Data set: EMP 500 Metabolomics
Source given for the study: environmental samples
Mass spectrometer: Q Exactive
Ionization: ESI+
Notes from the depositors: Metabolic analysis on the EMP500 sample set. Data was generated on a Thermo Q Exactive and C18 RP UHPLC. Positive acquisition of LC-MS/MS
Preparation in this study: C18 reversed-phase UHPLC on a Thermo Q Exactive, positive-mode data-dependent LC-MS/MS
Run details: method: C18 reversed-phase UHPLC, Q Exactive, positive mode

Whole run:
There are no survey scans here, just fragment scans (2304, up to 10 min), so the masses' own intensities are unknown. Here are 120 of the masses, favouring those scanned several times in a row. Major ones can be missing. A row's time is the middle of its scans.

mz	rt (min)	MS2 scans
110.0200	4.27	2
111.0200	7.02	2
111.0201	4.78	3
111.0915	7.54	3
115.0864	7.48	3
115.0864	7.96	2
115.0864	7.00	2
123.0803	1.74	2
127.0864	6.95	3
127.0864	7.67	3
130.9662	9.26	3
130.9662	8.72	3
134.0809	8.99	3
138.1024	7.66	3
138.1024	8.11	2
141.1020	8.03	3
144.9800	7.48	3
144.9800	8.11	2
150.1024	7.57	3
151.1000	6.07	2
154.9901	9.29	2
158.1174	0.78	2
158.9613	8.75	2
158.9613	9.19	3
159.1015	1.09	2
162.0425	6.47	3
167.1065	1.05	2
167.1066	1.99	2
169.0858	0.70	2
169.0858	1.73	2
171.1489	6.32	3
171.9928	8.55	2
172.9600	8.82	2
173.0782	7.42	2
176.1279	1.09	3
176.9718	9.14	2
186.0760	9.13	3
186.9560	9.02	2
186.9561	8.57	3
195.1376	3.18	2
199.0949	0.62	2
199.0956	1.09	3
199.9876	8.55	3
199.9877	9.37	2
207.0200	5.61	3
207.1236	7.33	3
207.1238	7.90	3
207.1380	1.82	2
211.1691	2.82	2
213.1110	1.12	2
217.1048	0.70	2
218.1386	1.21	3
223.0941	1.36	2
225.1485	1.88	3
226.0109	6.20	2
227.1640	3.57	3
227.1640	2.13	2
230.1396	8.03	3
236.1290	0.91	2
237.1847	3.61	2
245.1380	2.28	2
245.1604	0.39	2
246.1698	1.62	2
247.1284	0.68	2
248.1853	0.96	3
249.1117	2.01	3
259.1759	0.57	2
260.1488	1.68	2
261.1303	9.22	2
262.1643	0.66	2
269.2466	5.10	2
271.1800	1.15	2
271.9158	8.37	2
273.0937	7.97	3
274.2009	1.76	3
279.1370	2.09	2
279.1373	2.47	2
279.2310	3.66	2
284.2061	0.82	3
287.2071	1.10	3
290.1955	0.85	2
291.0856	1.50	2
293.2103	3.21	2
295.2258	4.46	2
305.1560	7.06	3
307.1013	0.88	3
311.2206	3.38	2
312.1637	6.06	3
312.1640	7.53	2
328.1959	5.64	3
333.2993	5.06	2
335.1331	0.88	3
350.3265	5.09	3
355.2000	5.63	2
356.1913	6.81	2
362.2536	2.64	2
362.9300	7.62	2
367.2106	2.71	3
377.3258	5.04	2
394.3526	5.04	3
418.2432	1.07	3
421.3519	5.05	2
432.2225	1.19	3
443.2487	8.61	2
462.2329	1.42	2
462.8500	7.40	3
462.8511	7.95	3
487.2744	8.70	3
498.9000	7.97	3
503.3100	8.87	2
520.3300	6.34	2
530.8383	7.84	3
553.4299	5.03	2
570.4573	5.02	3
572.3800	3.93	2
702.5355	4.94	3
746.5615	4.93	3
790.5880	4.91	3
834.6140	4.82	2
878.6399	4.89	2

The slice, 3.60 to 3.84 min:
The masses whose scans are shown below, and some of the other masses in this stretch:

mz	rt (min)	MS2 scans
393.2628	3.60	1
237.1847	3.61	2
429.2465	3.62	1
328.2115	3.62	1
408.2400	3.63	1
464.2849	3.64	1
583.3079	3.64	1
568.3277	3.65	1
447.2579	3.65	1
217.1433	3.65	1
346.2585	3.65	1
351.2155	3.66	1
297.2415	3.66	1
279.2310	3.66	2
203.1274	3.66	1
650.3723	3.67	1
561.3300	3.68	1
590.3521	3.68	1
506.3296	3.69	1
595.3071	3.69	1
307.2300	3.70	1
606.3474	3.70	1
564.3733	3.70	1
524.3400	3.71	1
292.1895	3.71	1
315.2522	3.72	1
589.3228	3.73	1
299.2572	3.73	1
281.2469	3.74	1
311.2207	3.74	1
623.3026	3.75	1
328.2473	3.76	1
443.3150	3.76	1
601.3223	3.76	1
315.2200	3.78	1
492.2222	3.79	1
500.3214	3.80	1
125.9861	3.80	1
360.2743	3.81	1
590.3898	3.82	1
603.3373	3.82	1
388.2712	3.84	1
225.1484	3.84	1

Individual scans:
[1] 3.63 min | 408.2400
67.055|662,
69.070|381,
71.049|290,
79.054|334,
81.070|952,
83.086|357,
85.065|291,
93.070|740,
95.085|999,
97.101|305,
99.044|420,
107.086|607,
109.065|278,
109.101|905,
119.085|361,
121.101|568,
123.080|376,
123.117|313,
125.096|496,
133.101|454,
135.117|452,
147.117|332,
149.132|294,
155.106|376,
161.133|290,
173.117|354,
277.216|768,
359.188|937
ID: Likely formula C19H34O6S ([M+NH4]+, ion C19H38NO6S+).
Peak formulas, by exact mass: 359.188 = C18H31O5S+; 277.216 = C18H29O2+; 173.117 = C9H17O3+; 161.133 = C12H17+; 155.106 = C9H15O2+; 149.132 = C11H17+; 147.117 = C11H15+; 135.117 = C10H15+; 133.101 = C10H13+; 125.096 = C8H13O+; 123.117 = C9H15+; 123.080 = C8H11O+; 121.101 = C9H13+; 119.085 = C9H11+; 109.101 = C8H13+; 109.065 = C7H9O+; 107.086 = C8H11+; 99.044 = C5H7O2+; 97.101 = C7H13+; 95.085 = C7H11+; 93.070 = C7H9+; 85.065 = C5H9O+; 83.086 = C6H11+; 81.070 = C6H9+; 79.054 = C6H7+; 71.049 = C4H7O+; 69.070 = C5H9+; 67.055 = C5H7+

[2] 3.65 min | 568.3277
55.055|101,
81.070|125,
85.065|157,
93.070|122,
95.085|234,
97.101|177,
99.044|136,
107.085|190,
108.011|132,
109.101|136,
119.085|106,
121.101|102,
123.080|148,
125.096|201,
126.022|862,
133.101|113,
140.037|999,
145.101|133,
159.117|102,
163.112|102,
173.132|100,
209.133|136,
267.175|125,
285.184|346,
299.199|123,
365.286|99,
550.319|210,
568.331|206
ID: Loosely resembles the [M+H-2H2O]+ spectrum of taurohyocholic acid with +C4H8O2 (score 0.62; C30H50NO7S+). Ranked ion formulas (unconfirmed): C30H50NO7S+ 0.48. Neutral losses: H2O to 550.319. Low-mass fragments fit 173.132 C13H17+, 159.117 C12H15+, 145.101 C11H13+, 133.101 C10H13+, 125.096 C8H13O+, 121.101 C9H13+, 119.085 C9H11+, 109.101 C8H13+, 107.085 C8H11+, 99.044 C5H7O2+, 97.101 C7H13+, 95.085 C7H11+, 93.070 C7H9+, 85.065 C5H9O+, 81.070 C6H9+, 55.055 C4H7+.

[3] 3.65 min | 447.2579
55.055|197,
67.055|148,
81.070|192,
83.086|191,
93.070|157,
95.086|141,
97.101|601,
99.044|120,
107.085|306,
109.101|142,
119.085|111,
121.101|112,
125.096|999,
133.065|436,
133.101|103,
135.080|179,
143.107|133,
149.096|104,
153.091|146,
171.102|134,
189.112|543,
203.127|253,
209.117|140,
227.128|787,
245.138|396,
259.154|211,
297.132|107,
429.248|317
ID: Likely formula C22H38O9 ([M+H]+, ion C22H39O9+).
Peak formulas, by exact mass: 429.248 = C22H37O8+; 259.154 = C13H23O5+; 245.138 = C12H21O5+; 227.128 = C12H19O4+; 209.117 = C12H17O3+; 203.127 = C10H19O4+; 189.112 = C9H17O4+; 171.102 = C9H15O3+; 153.091 = C9H13O2+; 149.096 = C10H13O+; 143.107 = C8H15O2+; 135.080 = C9H11O+; 133.101 = C10H13+; 133.065 = C9H9O+; 125.096 = C8H13O+; 121.101 = C9H13+; 119.085 = C9H11+; 109.101 = C8H13+; 107.085 = C8H11+; 99.044 = C5H7O2+; 97.101 = C7H13+; 95.086 = C7H11+; 93.070 = C7H9+; 83.086 = C6H11+; 81.070 = C6H9+; 67.055 = C5H7+; 55.055 = C4H7+

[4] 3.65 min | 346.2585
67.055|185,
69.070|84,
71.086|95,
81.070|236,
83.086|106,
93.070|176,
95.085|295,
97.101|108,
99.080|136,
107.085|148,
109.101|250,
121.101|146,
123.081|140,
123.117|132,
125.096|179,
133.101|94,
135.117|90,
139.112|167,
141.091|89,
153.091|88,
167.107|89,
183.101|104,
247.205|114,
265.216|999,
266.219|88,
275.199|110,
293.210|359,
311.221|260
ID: Likely formula C18H32O5 ([M+NH4]+, ion C18H36NO5+).
Peak formulas, by exact mass: 311.221 = C18H31O4+; 293.210 = C18H29O3+; 275.199 = C18H27O2+; 265.216 = C17H29O2+; 247.205 = C17H27O+; 183.101 = C10H15O3+; 167.107 = C10H15O2+; 153.091 = C9H13O2+; 141.091 = C8H13O2+; 139.112 = C9H15O+; 135.117 = C10H15+; 133.101 = C10H13+; 125.096 = C8H13O+; 123.117 = C9H15+; 123.081 = C8H11O+; 121.101 = C9H13+; 109.101 = C8H13+; 107.085 = C8H11+; 99.080 = C6H11O+; 97.101 = C7H13+; 95.085 = C7H11+; 93.070 = C7H9+; 83.086 = C6H11+; 81.070 = C6H9+; 71.086 = C5H11+; 69.070 = C5H9+; 67.055 = C5H7+

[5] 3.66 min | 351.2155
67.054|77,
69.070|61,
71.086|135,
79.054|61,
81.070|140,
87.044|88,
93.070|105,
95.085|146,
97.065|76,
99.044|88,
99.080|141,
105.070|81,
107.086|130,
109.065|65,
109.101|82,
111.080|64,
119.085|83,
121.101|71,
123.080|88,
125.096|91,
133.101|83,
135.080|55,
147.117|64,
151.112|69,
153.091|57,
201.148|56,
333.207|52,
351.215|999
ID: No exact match. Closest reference: FA 18:3;O2 ([M+H-H2O]+ 293.2111), shifted by +58.0055 (+C2H2O2). Ion formula C20H31O5+. The scaffold is a hypothesis.
Peak formulas, by exact mass: 351.215 = C20H31O5+ (precursor); 333.207 = C20H29O4+; 153.091 = C9H13O2+; 151.112 = C10H15O+; 147.117 = C11H15+; 135.080 = C9H11O+; 133.101 = C10H13+; 125.096 = C8H13O+; 123.080 = C8H11O+; 121.101 = C9H13+; 119.085 = C9H11+; 111.080 = C7H11O+; 109.101 = C8H13+; 109.065 = C7H9O+; 107.086 = C8H11+; 105.070 = C8H9+; 97.065 = C6H9O+; 95.085 = C7H11+; 93.070 = C7H9+; 81.070 = C6H9+; 79.054 = C6H7+; 69.070 = C5H9+; 67.054 = C5H7+

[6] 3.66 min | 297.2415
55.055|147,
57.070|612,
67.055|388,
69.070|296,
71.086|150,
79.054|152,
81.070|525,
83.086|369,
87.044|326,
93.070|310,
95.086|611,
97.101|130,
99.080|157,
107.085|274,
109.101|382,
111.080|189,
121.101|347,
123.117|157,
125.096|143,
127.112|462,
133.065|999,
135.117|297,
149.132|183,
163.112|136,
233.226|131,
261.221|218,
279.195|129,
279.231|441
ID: Composition C18H33O3+; not identified further.
Peak formulas, by exact mass: 279.231 = C18H31O2+; 261.221 = C18H29O+; 233.226 = C17H29+; 163.112 = C11H15O+; 149.132 = C11H17+; 135.117 = C10H15+; 133.065 = C9H9O+; 127.112 = C8H15O+; 125.096 = C8H13O+; 123.117 = C9H15+; 121.101 = C9H13+; 111.080 = C7H11O+; 109.101 = C8H13+; 107.085 = C8H11+; 99.080 = C6H11O+; 97.101 = C7H13+; 95.086 = C7H11+; 93.070 = C7H9+; 87.044 = C4H7O2+; 83.086 = C6H11+; 81.070 = C6H9+; 79.054 = C6H7+; 71.086 = C5H11+; 69.070 = C5H9+; 67.055 = C5H7+; 57.070 = C4H9+; 55.055 = C4H7+

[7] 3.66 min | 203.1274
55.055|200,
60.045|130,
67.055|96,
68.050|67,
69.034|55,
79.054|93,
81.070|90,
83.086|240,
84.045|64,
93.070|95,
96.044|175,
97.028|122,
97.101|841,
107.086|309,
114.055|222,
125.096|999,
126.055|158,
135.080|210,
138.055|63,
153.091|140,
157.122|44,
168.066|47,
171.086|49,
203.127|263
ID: Composition C10H19O4+; not identified further. May be an in-source fragment.
Peak formulas, by exact mass: 203.127 = C10H19O4+ (precursor); 157.122 = C9H17O2+; 153.091 = C9H13O2+; 135.080 = C9H11O+; 125.096 = C8H13O+; 107.086 = C8H11+; 97.101 = C7H13+; 97.028 = C5H5O2+; 93.070 = C7H9+; 83.086 = C6H11+; 81.070 = C6H9+; 79.054 = C6H7+; 69.034 = C4H5O+; 67.055 = C5H7+; 55.055 = C4H7+

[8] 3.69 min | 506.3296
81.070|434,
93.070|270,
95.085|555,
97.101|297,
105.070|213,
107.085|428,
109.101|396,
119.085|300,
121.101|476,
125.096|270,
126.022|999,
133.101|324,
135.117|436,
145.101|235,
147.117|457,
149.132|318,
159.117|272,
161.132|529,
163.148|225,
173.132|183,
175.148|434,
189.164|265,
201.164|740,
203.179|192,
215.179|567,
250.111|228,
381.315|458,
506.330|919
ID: Composition C29H48NO4S+; not identified further.
Peak formulas, by exact mass: 506.330 = C29H48NO4S+ (precursor); 381.315 = C27H41O+; 250.111 = C10H20NO4S+; 215.179 = C16H23+; 203.179 = C15H23+; 201.164 = C15H21+; 189.164 = C14H21+; 175.148 = C13H19+; 173.132 = C13H17+; 163.148 = C12H19+; 161.132 = C12H17+; 159.117 = C12H15+; 149.132 = C11H17+; 147.117 = C11H15+; 145.101 = C11H13+; 135.117 = C10H15+; 133.101 = C10H13+; 126.022 = C2H8NO3S+; 125.096 = C8H13O+; 121.101 = C9H13+; 119.085 = C9H11+; 109.101 = C8H13+; 107.085 = C8H11+; 105.070 = C8H9+; 97.101 = C7H13+; 95.085 = C7H11+; 93.070 = C7H9+; 81.070 = C6H9+

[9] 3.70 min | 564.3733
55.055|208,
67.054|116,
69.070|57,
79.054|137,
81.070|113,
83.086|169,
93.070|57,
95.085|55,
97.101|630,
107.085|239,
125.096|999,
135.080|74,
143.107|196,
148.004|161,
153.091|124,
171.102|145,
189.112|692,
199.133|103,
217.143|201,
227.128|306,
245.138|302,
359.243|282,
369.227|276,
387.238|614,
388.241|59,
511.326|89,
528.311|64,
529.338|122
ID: Likely formula C28H50O10 ([M+NH4]+, ion C28H54NO10+).
Peak formulas, by exact mass: 529.338 = C28H49O9+; 511.326 = C28H47O8+; 387.238 = C20H35O7+; 359.243 = C19H35O6+; 245.138 = C12H21O5+; 227.128 = C12H19O4+; 217.143 = C11H21O4+; 199.133 = C11H19O3+; 189.112 = C9H17O4+; 171.102 = C9H15O3+; 153.091 = C9H13O2+; 143.107 = C8H15O2+; 135.080 = C9H11O+; 125.096 = C8H13O+; 107.085 = C8H11+; 97.101 = C7H13+; 95.085 = C7H11+; 93.070 = C7H9+; 83.086 = C6H11+; 81.070 = C6H9+; 79.054 = C6H7+; 69.070 = C5H9+; 67.054 = C5H7+; 55.055 = C4H7+

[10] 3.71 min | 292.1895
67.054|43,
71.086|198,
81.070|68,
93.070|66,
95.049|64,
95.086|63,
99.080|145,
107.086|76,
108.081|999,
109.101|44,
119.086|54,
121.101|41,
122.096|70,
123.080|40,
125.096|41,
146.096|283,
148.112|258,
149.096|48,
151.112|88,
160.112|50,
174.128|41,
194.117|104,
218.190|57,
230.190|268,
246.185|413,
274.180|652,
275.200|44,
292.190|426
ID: Likely formula C17H25NO3 ([M+H]+, ion C17H26NO3+).
Peak formulas, by exact mass: 292.190 = C17H26NO3+ (precursor); 274.180 = C17H24NO2+; 246.185 = C16H24NO+; 230.190 = C16H24N+; 218.190 = C15H24N+; 194.117 = C11H16NO2+; 174.128 = C12H16N+; 160.112 = C11H14N+; 151.112 = C10H15O+; 149.096 = C10H13O+; 148.112 = C10H14N+; 146.096 = C10H12N+; 125.096 = C8H13O+; 123.080 = C8H11O+; 122.096 = C8H12N+; 121.101 = C9H13+; 119.086 = C9H11+; 109.101 = C8H13+; 108.081 = C7H10N+; 107.086 = C8H11+; 99.080 = C6H11O+; 95.086 = C7H11+; 95.049 = C6H7O+; 93.070 = C7H9+; 81.070 = C6H9+; 71.086 = C5H11+; 67.054 = C5H7+

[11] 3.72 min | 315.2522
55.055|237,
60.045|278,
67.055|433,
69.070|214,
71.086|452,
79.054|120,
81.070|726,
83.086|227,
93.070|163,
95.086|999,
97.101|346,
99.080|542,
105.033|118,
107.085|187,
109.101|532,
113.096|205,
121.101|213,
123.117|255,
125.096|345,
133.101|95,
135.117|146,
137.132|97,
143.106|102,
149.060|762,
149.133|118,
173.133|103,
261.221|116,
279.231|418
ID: Tentatively the lipid FA 18:1;O2 (C18H34O4, [M+H]+).
Peak formulas, by exact mass: 279.231 = C18H31O2+; 261.221 = C18H29O+; 173.133 = C13H17+; 149.133 = C11H17+; 143.106 = C8H15O2+; 137.132 = C10H17+; 135.117 = C10H15+; 133.101 = C10H13+; 125.096 = C8H13O+; 123.117 = C9H15+; 121.101 = C9H13+; 113.096 = C7H13O+; 109.101 = C8H13+; 107.085 = C8H11+; 105.033 = C7H5O+; 99.080 = C6H11O+; 97.101 = C7H13+; 95.086 = C7H11+; 93.070 = C7H9+; 83.086 = C6H11+; 81.070 = C6H9+; 79.054 = C6H7+; 71.086 = C5H11+; 69.070 = C5H9+; 67.055 = C5H7+; 55.055 = C4H7+

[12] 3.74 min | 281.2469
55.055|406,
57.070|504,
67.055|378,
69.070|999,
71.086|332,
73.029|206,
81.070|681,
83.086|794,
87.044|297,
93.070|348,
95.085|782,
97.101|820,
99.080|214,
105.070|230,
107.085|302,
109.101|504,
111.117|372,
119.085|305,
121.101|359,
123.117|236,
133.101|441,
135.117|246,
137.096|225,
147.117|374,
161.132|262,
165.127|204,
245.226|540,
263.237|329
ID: Composition C18H33O2+; not identified further. Class: Fatty Acyls.
Peak formulas, by exact mass: 263.237 = C18H31O+; 245.226 = C18H29+; 165.127 = C11H17O+; 147.117 = C11H15+; 137.096 = C9H13O+; 135.117 = C10H15+; 133.101 = C10H13+; 123.117 = C9H15+; 121.101 = C9H13+; 119.085 = C9H11+; 111.117 = C8H15+; 109.101 = C8H13+; 107.085 = C8H11+; 105.070 = C8H9+; 99.080 = C6H11O+; 97.101 = C7H13+; 95.085 = C7H11+; 93.070 = C7H9+; 87.044 = C4H7O2+; 83.086 = C6H11+; 81.070 = C6H9+; 73.029 = C3H5O2+; 71.086 = C5H11+; 69.070 = C5H9+; 67.055 = C5H7+; 57.070 = C4H9+; 55.055 = C4H7+

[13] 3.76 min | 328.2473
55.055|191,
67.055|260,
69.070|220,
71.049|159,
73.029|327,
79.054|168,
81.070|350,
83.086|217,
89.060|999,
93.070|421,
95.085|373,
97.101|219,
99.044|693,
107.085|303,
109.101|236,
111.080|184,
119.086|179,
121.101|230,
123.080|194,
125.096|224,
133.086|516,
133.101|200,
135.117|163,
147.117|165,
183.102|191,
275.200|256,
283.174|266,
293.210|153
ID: Likely formula C18H30O4 ([M+NH4]+, ion C18H34NO4+).
Peak formulas, by exact mass: 293.210 = C18H29O3+; 275.200 = C18H27O2+; 183.102 = C10H15O3+; 147.117 = C11H15+; 135.117 = C10H15+; 133.101 = C10H13+; 125.096 = C8H13O+; 123.080 = C8H11O+; 121.101 = C9H13+; 119.086 = C9H11+; 111.080 = C7H11O+; 109.101 = C8H13+; 107.085 = C8H11+; 99.044 = C5H7O2+; 97.101 = C7H13+; 95.085 = C7H11+; 93.070 = C7H9+; 83.086 = C6H11+; 81.070 = C6H9+; 79.054 = C6H7+; 73.029 = C3H5O2+; 71.049 = C4H7O+; 69.070 = C5H9+; 67.055 = C5H7+; 55.055 = C4H7+

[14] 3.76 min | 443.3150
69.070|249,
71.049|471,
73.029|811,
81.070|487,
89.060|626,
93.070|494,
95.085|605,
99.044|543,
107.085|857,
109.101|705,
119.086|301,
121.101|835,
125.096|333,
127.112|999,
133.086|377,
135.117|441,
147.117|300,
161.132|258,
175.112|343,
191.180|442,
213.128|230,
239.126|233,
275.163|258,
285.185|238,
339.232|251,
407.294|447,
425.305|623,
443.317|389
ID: Composition C28H43O4+; not identified further.
Peak formulas, by exact mass: 443.317 = C28H43O4+ (precursor); 425.305 = C28H41O3+; 407.294 = C28H39O2+; 339.232 = C23H31O2+; 285.185 = C19H25O2+; 275.163 = C17H23O3+; 213.128 = C15H17O+; 191.180 = C14H23+; 175.112 = C12H15O+; 161.132 = C12H17+; 147.117 = C11H15+; 135.117 = C10H15+; 127.112 = C8H15O+; 125.096 = C8H13O+; 121.101 = C9H13+; 119.086 = C9H11+; 109.101 = C8H13+; 107.085 = C8H11+; 99.044 = C5H7O2+; 95.085 = C7H11+; 93.070 = C7H9+; 81.070 = C6H9+; 73.029 = C3H5O2+; 71.049 = C4H7O+; 69.070 = C5H9+

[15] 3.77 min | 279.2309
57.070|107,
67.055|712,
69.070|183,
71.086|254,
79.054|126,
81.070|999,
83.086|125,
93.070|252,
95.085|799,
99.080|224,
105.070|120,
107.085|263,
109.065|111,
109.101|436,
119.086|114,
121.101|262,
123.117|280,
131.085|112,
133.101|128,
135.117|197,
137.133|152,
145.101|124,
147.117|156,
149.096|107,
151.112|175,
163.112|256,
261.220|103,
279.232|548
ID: Comes out with scan 11, and the two masses fit one molecule, C18H34O4, as [M+H]+ there and [M+H-2H2O]+ here. So this ion is probably C18H31O2+.
Peak formulas, by exact mass: 279.232 = C18H31O2+ (precursor); 261.220 = C18H29O+; 163.112 = C11H15O+; 151.112 = C10H15O+; 149.096 = C10H13O+; 147.117 = C11H15+; 145.101 = C11H13+; 137.133 = C10H17+; 135.117 = C10H15+; 133.101 = C10H13+; 131.085 = C10H11+; 123.117 = C9H15+; 121.101 = C9H13+; 119.086 = C9H11+; 109.101 = C8H13+; 109.065 = C7H9O+; 107.085 = C8H11+; 105.070 = C8H9+; 99.080 = C6H11O+; 95.085 = C7H11+; 93.070 = C7H9+; 83.086 = C6H11+; 81.070 = C6H9+; 79.054 = C6H7+; 71.086 = C5H11+; 69.070 = C5H9+; 67.055 = C5H7+; 57.070 = C4H9+

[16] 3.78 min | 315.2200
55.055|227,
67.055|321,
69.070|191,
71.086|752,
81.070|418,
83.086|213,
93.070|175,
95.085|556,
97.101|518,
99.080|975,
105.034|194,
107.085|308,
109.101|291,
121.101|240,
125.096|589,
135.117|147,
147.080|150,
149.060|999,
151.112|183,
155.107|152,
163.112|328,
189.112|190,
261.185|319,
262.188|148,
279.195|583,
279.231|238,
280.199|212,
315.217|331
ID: Low-mass fragments fit 151.112 C10H15O+, 135.117 C10H15+, 125.096 C8H13O+, 121.101 C9H13+, 109.101 C8H13+, 107.085 C8H11+, 99.080 C6H11O+, 97.101 C7H13+, 95.085 C7H11+, 93.070 C7H9+, 83.086 C6H11+, 81.070 C6H9+, 71.086 C5H11+, 69.070 C5H9+, 67.055 C5H7+, 55.055 C4H7+.

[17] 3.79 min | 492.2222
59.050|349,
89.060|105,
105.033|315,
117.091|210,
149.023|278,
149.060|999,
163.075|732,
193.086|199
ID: Likely formula C25H30O9 ([M+NH4]+, ion C25H34NO9+). Class: Benzene and substituted derivatives.
Peak formulas, by exact mass: 193.086 = C11H13O3+; 163.075 = C10H11O2+; 149.060 = C9H9O2+; 149.023 = C8H5O3+; 117.091 = C6H13O2+; 105.033 = C7H5O+; 89.060 = C4H9O2+; 59.050 = C3H7O+

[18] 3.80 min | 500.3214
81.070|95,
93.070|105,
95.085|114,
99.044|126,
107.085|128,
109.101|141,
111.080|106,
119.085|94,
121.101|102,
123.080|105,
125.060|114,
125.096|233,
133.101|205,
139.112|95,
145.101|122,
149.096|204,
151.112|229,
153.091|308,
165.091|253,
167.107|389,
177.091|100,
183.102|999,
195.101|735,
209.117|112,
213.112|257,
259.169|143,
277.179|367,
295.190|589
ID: Likely formula C26H42O8 ([M+NH4]+, ion C26H46NO8+).
Peak formulas, by exact mass: 295.190 = C17H27O4+; 277.179 = C17H25O3+; 259.169 = C17H23O2+; 213.112 = C11H17O4+; 209.117 = C12H17O3+; 195.101 = C11H15O3+; 183.102 = C10H15O3+; 177.091 = C11H13O2+; 167.107 = C10H15O2+; 165.091 = C10H13O2+; 153.091 = C9H13O2+; 151.112 = C10H15O+; 149.096 = C10H13O+; 145.101 = C11H13+; 139.112 = C9H15O+; 133.101 = C10H13+; 125.096 = C8H13O+; 125.060 = C7H9O2+; 123.080 = C8H11O+; 121.101 = C9H13+; 119.085 = C9H11+; 111.080 = C7H11O+; 109.101 = C8H13+; 107.085 = C8H11+; 99.044 = C5H7O2+; 95.085 = C7H11+; 93.070 = C7H9+; 81.070 = C6H9+

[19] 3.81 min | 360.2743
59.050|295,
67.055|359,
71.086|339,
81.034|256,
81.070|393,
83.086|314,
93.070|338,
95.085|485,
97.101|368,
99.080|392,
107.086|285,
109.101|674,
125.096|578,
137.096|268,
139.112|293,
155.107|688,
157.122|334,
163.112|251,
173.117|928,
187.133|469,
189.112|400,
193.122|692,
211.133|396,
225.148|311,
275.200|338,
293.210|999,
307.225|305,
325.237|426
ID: Likely formula C19H34O5 ([M+NH4]+, ion C19H38NO5+).
Peak formulas, by exact mass: 325.237 = C19H33O4+; 307.225 = C19H31O3+; 293.210 = C18H29O3+; 275.200 = C18H27O2+; 193.122 = C12H17O2+; 189.112 = C9H17O4+; 187.133 = C10H19O3+; 173.117 = C9H17O3+; 163.112 = C11H15O+; 157.122 = C9H17O2+; 155.107 = C9H15O2+; 139.112 = C9H15O+; 137.096 = C9H13O+; 125.096 = C8H13O+; 109.101 = C8H13+; 107.086 = C8H11+; 99.080 = C6H11O+; 97.101 = C7H13+; 95.085 = C7H11+; 93.070 = C7H9+; 83.086 = C6H11+; 81.070 = C6H9+; 81.034 = C5H5O+; 71.086 = C5H11+; 67.055 = C5H7+; 59.050 = C3H7O+

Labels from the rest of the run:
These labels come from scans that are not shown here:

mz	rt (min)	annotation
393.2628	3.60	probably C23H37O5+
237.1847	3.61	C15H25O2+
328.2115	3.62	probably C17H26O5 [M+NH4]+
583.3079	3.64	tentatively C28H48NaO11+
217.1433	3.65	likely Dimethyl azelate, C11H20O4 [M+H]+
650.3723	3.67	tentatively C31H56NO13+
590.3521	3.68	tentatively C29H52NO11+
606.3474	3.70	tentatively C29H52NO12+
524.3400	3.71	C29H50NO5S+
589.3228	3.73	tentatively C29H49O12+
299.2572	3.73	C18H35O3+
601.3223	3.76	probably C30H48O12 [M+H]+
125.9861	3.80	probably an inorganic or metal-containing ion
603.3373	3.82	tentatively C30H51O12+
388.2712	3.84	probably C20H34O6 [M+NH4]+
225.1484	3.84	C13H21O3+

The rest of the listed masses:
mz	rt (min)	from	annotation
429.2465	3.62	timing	probably [M+H-H2O]+ of the molecule that gives 447.2579 (C22H38O9)
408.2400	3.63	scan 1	probably C19H34O6S [M+NH4]+
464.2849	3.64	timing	probably [M+NH4]+ of the molecule that gives 447.2579 (C22H38O9)
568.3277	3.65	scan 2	unlabelled
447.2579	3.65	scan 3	probably C22H38O9 [M+H]+
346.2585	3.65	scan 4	probably C18H32O5 [M+NH4]+
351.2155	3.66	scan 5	C20H31O5+
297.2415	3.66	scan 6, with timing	probably [M+H-H2O]+ of the molecule that gives 315.2522 (tentatively FA 18:1;O2)
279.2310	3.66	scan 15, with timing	probably [M+H-2H2O]+ of the molecule that gives 315.2522 (tentatively FA 18:1;O2)
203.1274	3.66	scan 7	C10H19O4+
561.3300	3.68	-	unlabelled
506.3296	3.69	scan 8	C29H48NO4S+
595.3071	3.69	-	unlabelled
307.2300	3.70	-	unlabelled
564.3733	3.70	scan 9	probably C28H50O10 [M+NH4]+
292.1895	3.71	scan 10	probably C17H25NO3 [M+H]+
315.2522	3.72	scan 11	tentatively FA 18:1;O2, C18H34O4 [M+H]+
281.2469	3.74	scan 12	C18H33O2+
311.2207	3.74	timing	probably [M+H]+ of the molecule that gives 328.2473 (C18H30O4)
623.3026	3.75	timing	probably [M+Na]+ of the molecule that gives 601.3223 (C30H48O12)
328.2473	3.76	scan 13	probably C18H30O4 [M+NH4]+
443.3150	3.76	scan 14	C28H43O4+
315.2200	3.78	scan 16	unlabelled
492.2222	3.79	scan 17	probably C25H30O9 [M+NH4]+
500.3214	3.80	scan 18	probably C26H42O8 [M+NH4]+
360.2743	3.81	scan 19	probably C19H34O5 [M+NH4]+
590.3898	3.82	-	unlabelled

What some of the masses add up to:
- At 3.65 min, 3 masses probably come from one molecule, C22H38O9: 447.2579 [M+H]+, 464.2849 [M+NH4]+ and 429.2465 [M+H-H2O]+.
- At 3.72 min, 3 masses probably come from one molecule, tentatively FA 18:1;O2 (C18H34O4): 315.2522 [M+H]+, 297.2415 [M+H-H2O]+ and 279.2310 [M+H-2H2O]+.
- At 3.76 min, 2 masses probably come from one molecule, C18H30O4: 328.2473 [M+NH4]+ and 311.2207 [M+H]+.
- At 3.76 min, 2 masses probably come from one molecule, C30H48O12: 601.3223 [M+H]+ and 623.3026 [M+Na]+.